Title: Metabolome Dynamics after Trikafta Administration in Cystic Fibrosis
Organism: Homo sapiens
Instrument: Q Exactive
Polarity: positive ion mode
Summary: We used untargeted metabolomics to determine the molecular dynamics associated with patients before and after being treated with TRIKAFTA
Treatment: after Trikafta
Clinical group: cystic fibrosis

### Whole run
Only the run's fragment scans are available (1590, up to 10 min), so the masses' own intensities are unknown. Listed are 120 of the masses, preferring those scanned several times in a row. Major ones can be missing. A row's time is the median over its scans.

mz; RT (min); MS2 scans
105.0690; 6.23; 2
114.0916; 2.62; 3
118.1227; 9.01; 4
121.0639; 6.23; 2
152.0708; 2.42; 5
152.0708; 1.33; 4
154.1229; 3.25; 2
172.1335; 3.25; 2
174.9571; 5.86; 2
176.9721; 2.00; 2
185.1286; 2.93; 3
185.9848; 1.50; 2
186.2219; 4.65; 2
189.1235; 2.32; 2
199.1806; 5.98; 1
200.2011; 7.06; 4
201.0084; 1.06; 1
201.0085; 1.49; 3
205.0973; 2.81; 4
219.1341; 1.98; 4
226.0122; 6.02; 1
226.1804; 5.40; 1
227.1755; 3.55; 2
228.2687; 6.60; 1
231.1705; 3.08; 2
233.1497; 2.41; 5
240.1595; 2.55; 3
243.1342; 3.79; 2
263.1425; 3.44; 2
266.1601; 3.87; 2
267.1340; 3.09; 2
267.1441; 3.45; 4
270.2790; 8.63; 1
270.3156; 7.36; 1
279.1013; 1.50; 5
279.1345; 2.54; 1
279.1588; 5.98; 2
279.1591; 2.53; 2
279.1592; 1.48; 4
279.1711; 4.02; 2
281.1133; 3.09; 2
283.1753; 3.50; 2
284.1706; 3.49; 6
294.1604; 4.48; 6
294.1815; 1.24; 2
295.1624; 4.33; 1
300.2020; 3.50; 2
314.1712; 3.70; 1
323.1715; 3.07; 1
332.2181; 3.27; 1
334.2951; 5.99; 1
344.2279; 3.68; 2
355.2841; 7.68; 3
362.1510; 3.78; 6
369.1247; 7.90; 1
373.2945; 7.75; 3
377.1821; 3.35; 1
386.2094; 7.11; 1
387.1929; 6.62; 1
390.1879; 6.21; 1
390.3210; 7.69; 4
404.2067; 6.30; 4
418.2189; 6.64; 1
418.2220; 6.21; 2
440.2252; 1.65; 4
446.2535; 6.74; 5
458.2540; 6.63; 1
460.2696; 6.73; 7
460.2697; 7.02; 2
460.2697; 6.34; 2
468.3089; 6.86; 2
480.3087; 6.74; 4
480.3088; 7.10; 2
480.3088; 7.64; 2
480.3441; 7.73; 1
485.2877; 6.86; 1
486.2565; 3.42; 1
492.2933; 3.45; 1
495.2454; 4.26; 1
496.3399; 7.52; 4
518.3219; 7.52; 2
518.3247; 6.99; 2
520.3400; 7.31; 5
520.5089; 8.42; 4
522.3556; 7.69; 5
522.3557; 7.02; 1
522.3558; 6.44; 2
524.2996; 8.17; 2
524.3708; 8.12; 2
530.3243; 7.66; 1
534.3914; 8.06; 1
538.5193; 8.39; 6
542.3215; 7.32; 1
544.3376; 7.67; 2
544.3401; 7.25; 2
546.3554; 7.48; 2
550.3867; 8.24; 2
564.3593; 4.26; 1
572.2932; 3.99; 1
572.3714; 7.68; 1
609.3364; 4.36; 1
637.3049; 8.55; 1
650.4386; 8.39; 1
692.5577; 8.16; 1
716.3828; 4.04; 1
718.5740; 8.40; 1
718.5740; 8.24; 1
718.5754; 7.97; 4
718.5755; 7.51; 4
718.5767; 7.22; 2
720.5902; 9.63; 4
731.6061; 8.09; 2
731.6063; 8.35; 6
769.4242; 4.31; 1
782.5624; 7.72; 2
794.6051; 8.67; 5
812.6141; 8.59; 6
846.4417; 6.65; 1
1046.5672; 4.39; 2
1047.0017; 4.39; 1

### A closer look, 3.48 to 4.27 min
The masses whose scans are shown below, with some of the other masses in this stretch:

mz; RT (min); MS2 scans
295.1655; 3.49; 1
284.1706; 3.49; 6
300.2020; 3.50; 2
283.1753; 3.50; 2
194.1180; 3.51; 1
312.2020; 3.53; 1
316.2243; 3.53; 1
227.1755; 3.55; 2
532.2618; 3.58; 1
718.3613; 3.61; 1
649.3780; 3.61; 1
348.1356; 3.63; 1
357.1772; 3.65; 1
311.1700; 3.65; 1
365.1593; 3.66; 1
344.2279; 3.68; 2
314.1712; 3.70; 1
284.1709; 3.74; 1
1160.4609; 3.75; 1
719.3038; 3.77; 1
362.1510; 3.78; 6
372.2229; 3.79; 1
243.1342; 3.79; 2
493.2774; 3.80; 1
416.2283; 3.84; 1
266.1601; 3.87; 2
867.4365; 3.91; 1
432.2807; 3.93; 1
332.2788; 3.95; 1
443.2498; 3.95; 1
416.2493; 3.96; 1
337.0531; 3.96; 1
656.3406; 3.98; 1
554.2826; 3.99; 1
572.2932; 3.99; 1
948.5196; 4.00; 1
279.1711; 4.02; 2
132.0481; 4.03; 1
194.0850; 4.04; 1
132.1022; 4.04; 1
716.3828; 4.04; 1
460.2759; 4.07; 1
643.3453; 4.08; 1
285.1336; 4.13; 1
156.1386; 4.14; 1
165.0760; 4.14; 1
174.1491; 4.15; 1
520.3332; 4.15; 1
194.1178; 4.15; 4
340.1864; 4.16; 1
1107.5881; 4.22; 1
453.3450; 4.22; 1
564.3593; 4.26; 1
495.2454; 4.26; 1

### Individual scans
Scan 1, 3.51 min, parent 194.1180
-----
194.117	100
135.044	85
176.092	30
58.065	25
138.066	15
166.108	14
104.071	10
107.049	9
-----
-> [M]+ of C11H16NO2; best candidate, uncertain: (4-carboxyphenyl)methyl-trimethylazanium, C[N+](C)(C)Cc1ccc(C(=O)O)cc1.
Possible structures for C11H16NO2 [M]+ (probability):
- (4-carboxyphenyl)methyl-trimethylazanium, C[N+](C)(C)Cc1ccc(C(=O)O)cc1 0.54
- (3-carboxyphenyl)methyl-trimethylazanium, C[N+](C)(C)Cc1cccc(C(=O)O)c1 0.06
- other 0.40
Peak assignments:
- 58.065 C3H8N+
- 104.071 C4H10NO2+ (C7H6 lost)
- 107.049 C7H7O+ (C4H9NO lost)
- 135.044 C8H7O2+ (C3H9N lost)
- 194.117 C11H16NO2+ (precursor)

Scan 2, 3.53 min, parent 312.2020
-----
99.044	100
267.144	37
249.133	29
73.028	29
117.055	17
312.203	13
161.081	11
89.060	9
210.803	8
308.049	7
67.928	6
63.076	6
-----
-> [M+NH4]+ of C13H26O7; a weak lead is CCOC(=O)CCOCCOCCOCCOCCO or something close to it. Class: Carboxylic acids and derivatives.
Possible structures for C13H26O7 [M+NH4]+ (probability):
- CCOC(=O)CCOCCOCCOCCOCCO 0.35
- CCOCCOCCOCCOCCOCCC(=O)O 0.24
- other 0.41
Peak assignments:
- 73.028 C3H5O2+
- 89.060 C4H9O2+
- 99.044 C5H7O2+
- 117.055 C5H9O3+
- 161.081 C7H13O4+
- 249.133 C11H21O6+
- 267.144 C11H23O7+ (C2H7N lost)
- 312.203 C13H30NO7+ (precursor)

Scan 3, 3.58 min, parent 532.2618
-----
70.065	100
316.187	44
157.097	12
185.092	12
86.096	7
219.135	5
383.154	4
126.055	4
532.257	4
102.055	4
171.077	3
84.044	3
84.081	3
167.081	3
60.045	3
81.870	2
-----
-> Ion C22H38N5O10+, likely [M+H]+ of C22H37N5O10; structure open.
Peak assignments:
- 70.065 C4H8N+
- 86.096 C5H12N+
- 157.097 C7H13N2O2+
- 185.092 C8H13N2O3+
- 316.187 C14H26N3O5+
- 532.257 C22H38N5O10+ (precursor)

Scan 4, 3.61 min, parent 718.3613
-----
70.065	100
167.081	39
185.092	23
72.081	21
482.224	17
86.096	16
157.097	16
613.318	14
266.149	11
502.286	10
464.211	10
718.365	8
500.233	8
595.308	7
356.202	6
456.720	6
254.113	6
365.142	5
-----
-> Ion C30H52N7O13+, likely [M+H]+ of C30H51N7O13; structure open.
Peak assignments:
- 70.065 C4H8N+
- 72.081 C4H10N+
- 86.096 C5H12N+
- 157.097 C7H13N2O2+
- 167.081 C8H11N2O2+
- 185.092 C8H13N2O3+
- 254.113 C11H16N3O4+
- 266.149 C13H20N3O3+
- 365.142 C11H21N6O8+
- 613.318 C27H45N6O10+
- 718.365 C30H52N7O13+ (precursor)

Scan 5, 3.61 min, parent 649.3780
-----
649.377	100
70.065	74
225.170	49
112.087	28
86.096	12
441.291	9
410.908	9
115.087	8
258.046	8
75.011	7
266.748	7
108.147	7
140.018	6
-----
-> Formula C38H45FN8O ([M+H]+), rings plus double bonds: 20. No structure assigned.
Peak assignments:
- 70.065 C4H8N+
- 86.096 C5H12N+
- 112.087 C5H10N3+
- 115.087 C5H11N2O+
- 225.170 C11H21N4O+
- 441.291 C30H37N2O+
- 649.377 C38H46FN8O+ (precursor)

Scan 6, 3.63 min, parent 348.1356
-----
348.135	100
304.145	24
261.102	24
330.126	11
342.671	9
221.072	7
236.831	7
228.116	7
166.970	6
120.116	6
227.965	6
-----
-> Ion C17H19FN3O4+, likely [M+H]+ of C17H18FN3O4; structure open.
Possible structures for C17H18FN3O4 [M+H]+ (probability):
- Ofloxacin impurity e, CC1COc2c(N3CCNCC3)c(F)cc3c(=O)c(C(=O)O)cn1c23 0.42
- CC1COc2c(N3CCNCC3)c(F)cn3c(=O)c(C(=O)O)cc1c23 0.09
- O=C(O)c1cn(C2CC2)c2c(O)c(N3CCNCC3)c(F)cc2c1=O 0.04
- CC1COc2c(F)c(N3CCNCC3)cc3c(=O)c(C(=O)O)cn1c23 (in silico) 0.03
- other 0.42
Peak assignments:
- 304.145 C16H19FN3O2+ (CO2 lost)
- 348.135 C17H19FN3O4+ (precursor)

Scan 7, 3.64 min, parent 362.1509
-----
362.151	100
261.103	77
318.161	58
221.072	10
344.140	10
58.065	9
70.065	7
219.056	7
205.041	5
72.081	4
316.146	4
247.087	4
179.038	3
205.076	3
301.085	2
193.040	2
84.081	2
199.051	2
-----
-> C18H20FN3O4, seen as [M+H]+. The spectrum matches Levofloxacin, C1CN(c2c(F)cc3c(=O)c(C(=O)O)cn4c3c2OCC4C)CCN1C (MSI level 2).
Peak assignments:
- 58.065 C3H8N+
- 70.065 C4H8N+
- 72.081 C4H10N+
- 84.081 C5H10N+
- 199.051 C8H8FN2O3+
- 205.041 C10H6FN2O2+
- 205.076 C11H10FN2O+
- 219.056 C11H8FN2O2+
- 221.072 C11H10FN2O2+
- 316.146 C17H19FN3O2+ (CH2O2 lost)
- 318.161 C17H21FN3O2+ (CO2 lost)
- 362.151 C18H21FN3O4+ (precursor)

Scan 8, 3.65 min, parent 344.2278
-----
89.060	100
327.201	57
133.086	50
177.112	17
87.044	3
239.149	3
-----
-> heptaethylene glycol, OCCOCCOCCOCCOCCOCCOCCO; C14H30O8, [M+NH4]+. No standard was run. Class: Organooxygen compounds.
Possible structures for C14H30O8 [M+NH4]+ (probability):
- heptaethylene glycol, OCCOCCOCCOCCOCCOCCOCCO 0.96
- other 0.04
Peak assignments:
- 89.060 C4H9O2+
- 133.086 C6H13O3+
- 177.112 C8H17O4+
- 327.201 C14H31O8+ (NH3 lost)

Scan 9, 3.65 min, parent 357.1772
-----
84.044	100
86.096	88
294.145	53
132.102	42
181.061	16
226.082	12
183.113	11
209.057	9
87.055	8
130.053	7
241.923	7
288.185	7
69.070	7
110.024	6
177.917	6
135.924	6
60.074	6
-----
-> Ion C15H25N4O6+, likely [M+H]+ of C15H24N4O6; structure open.
Peak assignments:
- 69.070 C5H9+
- 84.044 C4H6NO+
- 86.096 C5H12N+
- 87.055 C3H7N2O+
- 110.024 C5H4NO2+
- 132.102 C6H14NO2+
- 181.061 C8H9N2O3+
- 183.113 C9H15N2O2+
- 226.082 C9H12N3O4+
- 294.145 C14H20N3O4+ (CH5NO2 lost)

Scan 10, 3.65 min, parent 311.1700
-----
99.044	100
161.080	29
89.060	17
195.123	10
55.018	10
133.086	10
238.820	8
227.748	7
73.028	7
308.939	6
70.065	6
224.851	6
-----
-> Ion C13H27O8+, likely [M+H]+ of C13H26O8; structure open.
Possible structures for C13H26O8 [M+H]+ (probability):
- O=C(O)CCOCCOCCOCCOCCOCCO 0.06
- O=C(CCOCCOCCOCCOCCO)OCCO (in silico) 0.05
- O=C(CCOCCO)OCCOCCOCCOCCO (in silico) 0.05
- other 0.84
Peak assignments:
- 55.018 C3H3O+
- 73.028 C3H5O2+
- 89.060 C4H9O2+
- 99.044 C5H7O2+
- 133.086 C6H13O3+
- 161.080 C7H13O4+
- 195.123 C8H19O5+

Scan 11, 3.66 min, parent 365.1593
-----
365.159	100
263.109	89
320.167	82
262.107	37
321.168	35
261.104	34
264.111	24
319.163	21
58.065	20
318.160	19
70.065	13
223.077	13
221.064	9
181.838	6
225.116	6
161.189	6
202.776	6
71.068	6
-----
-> Fragments with one fitting formula: 70.065 C4H8N+, 58.065 C3H8N+. No formula scored well. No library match.

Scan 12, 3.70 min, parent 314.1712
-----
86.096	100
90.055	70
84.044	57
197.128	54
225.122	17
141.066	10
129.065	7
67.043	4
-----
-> Ion formula C14H24N3O5+; adduct and structure open.
Peak assignments:
- 84.044 C4H6NO+
- 86.096 C5H12N+
- 90.055 C3H8NO2+
- 129.065 C5H9N2O2+
- 141.066 C6H9N2O2+
- 197.128 C10H17N2O2+

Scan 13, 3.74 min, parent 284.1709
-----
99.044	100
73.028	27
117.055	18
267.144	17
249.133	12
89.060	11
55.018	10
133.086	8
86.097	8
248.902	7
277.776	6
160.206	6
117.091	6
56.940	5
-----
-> Ion C11H26NO7+, likely [M+NH4]+ of C11H22O7; structure open.
Possible structures for C11H22O7 [M+NH4]+ (probability):
- O=C(O)CCOCCOCCOCCOCCO (in silico) 0.10
- O=C(CCOCCOCCOCCO)OCCO (in silico) 0.05
- other 0.85
Peak assignments:
- 55.018 C3H3O+
- 73.028 C3H5O2+
- 89.060 C4H9O2+
- 99.044 C5H7O2+
- 117.055 C5H9O3+
- 117.091 C6H13O2+
- 133.086 C6H13O3+
- 249.133 C11H21O6+ (H2O + NH3 lost)
- 267.144 C11H23O7+ (NH3 lost)

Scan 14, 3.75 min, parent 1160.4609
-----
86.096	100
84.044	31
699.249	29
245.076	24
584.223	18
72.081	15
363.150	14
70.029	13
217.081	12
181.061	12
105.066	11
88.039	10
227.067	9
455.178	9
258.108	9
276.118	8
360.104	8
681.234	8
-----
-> Fragments with one fitting formula: 105.066 C3H9N2O2+, 88.039 C3H6NO2+, 86.096 C5H12N+, 84.044 C4H6NO+, 72.081 C4H10N+, 70.029 C3H4NO+. No formula scored well. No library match.

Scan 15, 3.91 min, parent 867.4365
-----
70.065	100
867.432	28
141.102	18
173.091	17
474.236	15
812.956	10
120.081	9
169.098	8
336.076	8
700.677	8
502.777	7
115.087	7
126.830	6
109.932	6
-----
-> Ion C41H59N10O11+, likely [M+H]+ of C41H58N10O11; structure open. This scan alone may not settle the call.
Peak assignments:
- 70.065 C4H8N+
- 115.087 C5H11N2O+
- 120.081 C8H10N+
- 141.102 C7H13N2O+
- 173.091 C7H13N2O3+
- 867.432 C41H59N10O11+ (precursor)

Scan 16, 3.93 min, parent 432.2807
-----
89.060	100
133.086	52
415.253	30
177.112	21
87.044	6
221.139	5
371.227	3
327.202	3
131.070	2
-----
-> [M+NH4]+ of C18H38O10, probably Nonaethylene glycol, OCCOCCOCCOCCOCCOCCOCCOCCOCCO. Class: Organooxygen compounds.
Possible structures for C18H38O10 [M+NH4]+ (probability):
- Nonaethylene glycol, OCCOCCOCCOCCOCCOCCOCCOCCOCCO 0.88
- other 0.12
Peak assignments:
- 87.044 C4H7O2+
- 89.060 C4H9O2+
- 133.086 C6H13O3+
- 177.112 C8H17O4+
- 221.139 C10H21O5+
- 415.253 C18H39O10+ (NH3 lost)

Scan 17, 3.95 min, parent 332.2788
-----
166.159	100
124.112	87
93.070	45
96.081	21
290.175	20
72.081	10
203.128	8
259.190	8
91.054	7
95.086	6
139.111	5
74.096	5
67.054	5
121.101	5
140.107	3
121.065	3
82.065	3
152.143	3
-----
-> Ion formula C18H38NO4+; adduct and structure open. This scan alone may not settle the call.
Peak assignments:
- 67.054 C5H7+
- 91.054 C7H7+
- 93.070 C7H9+
- 95.086 C7H11+
- 121.101 C9H13+
- 139.111 C9H15O+
- 166.159 C11H20N+
- 203.128 C10H19O4+
- 259.190 C14H27O4+ (C4H11N lost)

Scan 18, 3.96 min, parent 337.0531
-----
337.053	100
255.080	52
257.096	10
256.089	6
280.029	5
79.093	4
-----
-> Ion formula probably C19H13O4S+.
Possible structures for C19H12O4S [M+H]+ (probability):
- O=S1(=O)OC2(c3ccccc3Oc3ccccc32)c2ccccc21 0.42
- other 0.58
Peak assignments:
- 255.080 C19H11O+ (H2O3S lost)
- 256.089 C19H12O+•
- 257.096 C19H13O+ (SO3 lost)
- 337.053 C19H13O4S+ (precursor)

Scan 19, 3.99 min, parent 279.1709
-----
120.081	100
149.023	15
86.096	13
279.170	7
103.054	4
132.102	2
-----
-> Ion C15H23N2O3+, likely [M+H]+ of C15H22N2O3; structure open. Class: Carboxylic acids and derivatives.
Possible structures for C15H22N2O3 [M+H]+ (probability):
- H-Leu-Phe-OH, CC(C)CC(N)C(=O)NC(Cc1ccccc1)C(=O)O 0.12
- H-Phe-Leu-OH, CC(C)CC(NC(=O)C(N)Cc1ccccc1)C(=O)O 0.06
- H-Ile-Phe, CCC(C)C(N)C(=O)NC(Cc1ccccc1)C(=O)O 0.05
- Phenylalanylisoleucine, CCC(C)C(NC(=O)C(N)Cc1ccccc1)C(=O)O 0.03
- other 0.74
Peak assignments:
- 86.096 C5H12N+
- 103.054 C8H7+
- 120.081 C8H10N+
- 149.023 C8H5O3+
- 279.170 C15H23N2O3+ (precursor)

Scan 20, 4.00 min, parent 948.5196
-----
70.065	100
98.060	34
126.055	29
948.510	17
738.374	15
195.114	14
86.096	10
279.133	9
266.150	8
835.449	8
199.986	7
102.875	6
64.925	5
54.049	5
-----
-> Fragments with one fitting formula: 126.055 C6H8NO2+, 98.060 C5H8NO+, 86.096 C5H12N+, 70.065 C4H8N+. No formula scored well. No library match.

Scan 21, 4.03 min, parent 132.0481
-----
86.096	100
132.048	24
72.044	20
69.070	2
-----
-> Ion formula probably C5H10NOS+. This scan alone may not settle the call. Some main peaks are unassigned, so the spectrum may be mixed.

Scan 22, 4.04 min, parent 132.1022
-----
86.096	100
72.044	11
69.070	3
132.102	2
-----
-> [M+H]+ of C6H13NO2; a weak lead is Isoleucine, CCC(C)C(N)C(=O)O or something close to it. Class: Carboxylic acids and derivatives.
Possible structures for C6H13NO2 [M+H]+ (probability):
- Isoleucine, CCC(C)C(N)C(=O)O 0.38
- Leucine, CC(C)CC(N)C(=O)O 0.09
- Norleucine, CCCCC(N)C(=O)O 0.03
- other 0.50
Peak assignments:
- 72.044 C3H6NO+ (C3H8O lost)
- 86.096 C5H12N+ (CH2O2 lost)
- 132.102 C6H14NO2+ (precursor)

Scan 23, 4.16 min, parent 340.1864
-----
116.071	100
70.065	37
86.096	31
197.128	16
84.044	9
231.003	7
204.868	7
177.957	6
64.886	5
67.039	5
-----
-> [M+H]+ of C16H25N3O5; a weak lead is CCC(C)C(NC(=O)C1CCC(=O)N1)C(=O)N1CCCC1C(=O)O or something close to it.
Peak assignments:
- 70.065 C4H8N+
- 84.044 C4H6NO+
- 86.096 C5H12N+
- 116.071 C5H10NO2+
- 197.128 C10H17N2O2+

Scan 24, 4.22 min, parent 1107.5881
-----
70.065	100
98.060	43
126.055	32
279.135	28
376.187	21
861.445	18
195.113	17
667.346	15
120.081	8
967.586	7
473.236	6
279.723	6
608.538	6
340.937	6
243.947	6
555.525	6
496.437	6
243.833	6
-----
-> Fragments with one fitting formula: 126.055 C6H8NO2+, 120.081 C8H10N+, 98.060 C5H8NO+, 70.065 C4H8N+. No formula scored well. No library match.

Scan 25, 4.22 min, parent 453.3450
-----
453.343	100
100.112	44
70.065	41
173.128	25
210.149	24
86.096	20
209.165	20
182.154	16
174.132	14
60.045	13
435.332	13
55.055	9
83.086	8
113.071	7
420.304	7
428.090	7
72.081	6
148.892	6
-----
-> Ion formula C24H45N4O4+; adduct and structure open. This scan alone may not settle the call.
Peak assignments:
- 55.055 C4H7+
- 60.045 C2H6NO+
- 70.065 C4H8N+
- 72.081 C4H10N+
- 83.086 C6H11+
- 86.096 C5H12N+
- 100.112 C6H14N+
- 113.071 C5H9N2O+
- 173.128 C8H17N2O2+
- 182.154 C11H20NO+
- 209.165 C12H21N2O+
- 210.149 C12H20NO2+
- 435.332 C24H43N4O3+ (H2O lost)
- 453.343 C24H45N4O4+ (precursor)

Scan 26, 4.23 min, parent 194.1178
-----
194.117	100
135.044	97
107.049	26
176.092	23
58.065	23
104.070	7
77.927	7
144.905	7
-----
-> [M]+ of C11H16NO2; best candidate, uncertain: (4-carboxyphenyl)methyl-trimethylazanium, C[N+](C)(C)Cc1ccc(C(=O)O)cc1.
Possible structures for C11H16NO2 [M]+ (probability):
- (4-carboxyphenyl)methyl-trimethylazanium, C[N+](C)(C)Cc1ccc(C(=O)O)cc1 0.55
- (3-carboxyphenyl)methyl-trimethylazanium, C[N+](C)(C)Cc1cccc(C(=O)O)c1 0.06
- other 0.39
Peak assignments:
- 58.065 C3H8N+
- 104.070 C4H10NO2+ (C7H6 lost)
- 107.049 C7H7O+ (C4H9NO lost)
- 135.044 C8H7O2+ (C3H9N lost)
- 194.117 C11H16NO2+ (precursor)

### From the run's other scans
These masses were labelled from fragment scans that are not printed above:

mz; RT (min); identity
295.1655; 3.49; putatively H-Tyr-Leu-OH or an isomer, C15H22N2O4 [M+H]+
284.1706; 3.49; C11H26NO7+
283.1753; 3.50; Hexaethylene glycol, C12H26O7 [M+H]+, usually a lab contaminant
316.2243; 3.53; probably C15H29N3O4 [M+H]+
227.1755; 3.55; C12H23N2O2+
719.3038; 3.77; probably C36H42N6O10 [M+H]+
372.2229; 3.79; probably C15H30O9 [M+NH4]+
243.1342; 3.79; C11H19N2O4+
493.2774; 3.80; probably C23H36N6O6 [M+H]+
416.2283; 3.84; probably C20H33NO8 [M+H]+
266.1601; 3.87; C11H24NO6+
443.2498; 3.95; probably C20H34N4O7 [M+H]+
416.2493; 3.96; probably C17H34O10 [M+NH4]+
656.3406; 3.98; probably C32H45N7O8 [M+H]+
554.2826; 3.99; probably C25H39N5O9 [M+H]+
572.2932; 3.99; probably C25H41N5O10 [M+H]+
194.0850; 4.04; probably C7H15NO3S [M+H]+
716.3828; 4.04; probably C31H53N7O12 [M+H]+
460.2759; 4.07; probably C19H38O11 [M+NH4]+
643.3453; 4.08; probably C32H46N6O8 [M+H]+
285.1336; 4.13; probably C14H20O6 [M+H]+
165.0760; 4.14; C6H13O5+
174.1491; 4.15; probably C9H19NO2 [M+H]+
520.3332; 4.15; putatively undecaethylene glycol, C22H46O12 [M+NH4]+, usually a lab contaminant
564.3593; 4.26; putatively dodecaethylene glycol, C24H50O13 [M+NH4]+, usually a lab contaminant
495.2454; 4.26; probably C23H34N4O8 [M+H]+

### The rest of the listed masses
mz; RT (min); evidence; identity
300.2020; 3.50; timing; probably [M+NH4]+ of the molecule that gives 283.1753 (Hexaethylene glycol), usually a lab contaminant
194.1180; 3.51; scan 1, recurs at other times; tentatively (4-carboxyphenyl)methyl-trimethylazanium, C11H16NO2 [M]+, usually a lab contaminant (perhaps background, or a peak's tail)
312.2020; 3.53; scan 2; tentatively CCOC(=O)CCOCCOCCOCCOCCO or an isomer, C13H26O7 [M+NH4]+, usually a lab contaminant
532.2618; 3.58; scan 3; probably C22H37N5O10 [M+H]+
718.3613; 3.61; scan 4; probably C30H51N7O13 [M+H]+
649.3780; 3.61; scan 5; probably C38H45FN8O [M+H]+
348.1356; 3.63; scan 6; probably C17H18FN3O4 [M+H]+
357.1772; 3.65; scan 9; probably C15H24N4O6 [M+H]+
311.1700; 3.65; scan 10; probably C13H26O8 [M+H]+
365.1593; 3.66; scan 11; no label
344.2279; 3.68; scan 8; heptaethylene glycol, C14H30O8 [M+NH4]+, usually a lab contaminant
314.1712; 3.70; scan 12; C14H24N3O5+
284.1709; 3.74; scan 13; probably C11H22O7 [M+NH4]+
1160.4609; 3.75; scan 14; no label
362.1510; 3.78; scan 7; putatively Levofloxacin, C18H20FN3O4 [M+H]+
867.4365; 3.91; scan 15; probably C41H58N10O11 [M+H]+
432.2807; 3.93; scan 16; likely Nonaethylene glycol, C18H38O10 [M+NH4]+, usually a lab contaminant
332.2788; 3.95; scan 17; probably C18H38NO4+
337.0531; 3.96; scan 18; tentatively C19H13O4S+
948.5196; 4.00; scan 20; no label
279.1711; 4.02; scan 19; probably C15H22N2O3 [M+H]+
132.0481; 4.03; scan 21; tentatively C5H10NOS+ (the spectrum may be mixed)
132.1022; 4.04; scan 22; tentatively Isoleucine or an isomer, C6H13NO2 [M+H]+
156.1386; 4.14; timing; probably [M+H-H2O]+ of the molecule that gives 174.1491 (C9H19NO2)
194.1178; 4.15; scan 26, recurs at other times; tentatively (4-carboxyphenyl)methyl-trimethylazanium, C11H16NO2 [M]+, usually a lab contaminant (perhaps background, or a peak's tail)
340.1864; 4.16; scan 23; tentatively CCC(C)C(NC(=O)C1CCC(=O)N1)C(=O)N1CCCC1C(=O)O or an isomer, C16H25N3O5 [M+H]+
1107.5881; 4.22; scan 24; no label
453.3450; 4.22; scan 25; probably C24H45N4O4+

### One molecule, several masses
- At 3.50 min, 2 masses probably come from one molecule, Hexaethylene glycol (C12H26O7), usually a lab contaminant: 283.1753 [M+H]+ and 300.2020 [M+NH4]+.
- At 4.15 min, 2 masses probably come from one molecule, C9H19NO2: 174.1491 [M+H]+ and 156.1386 [M+H-H2O]+.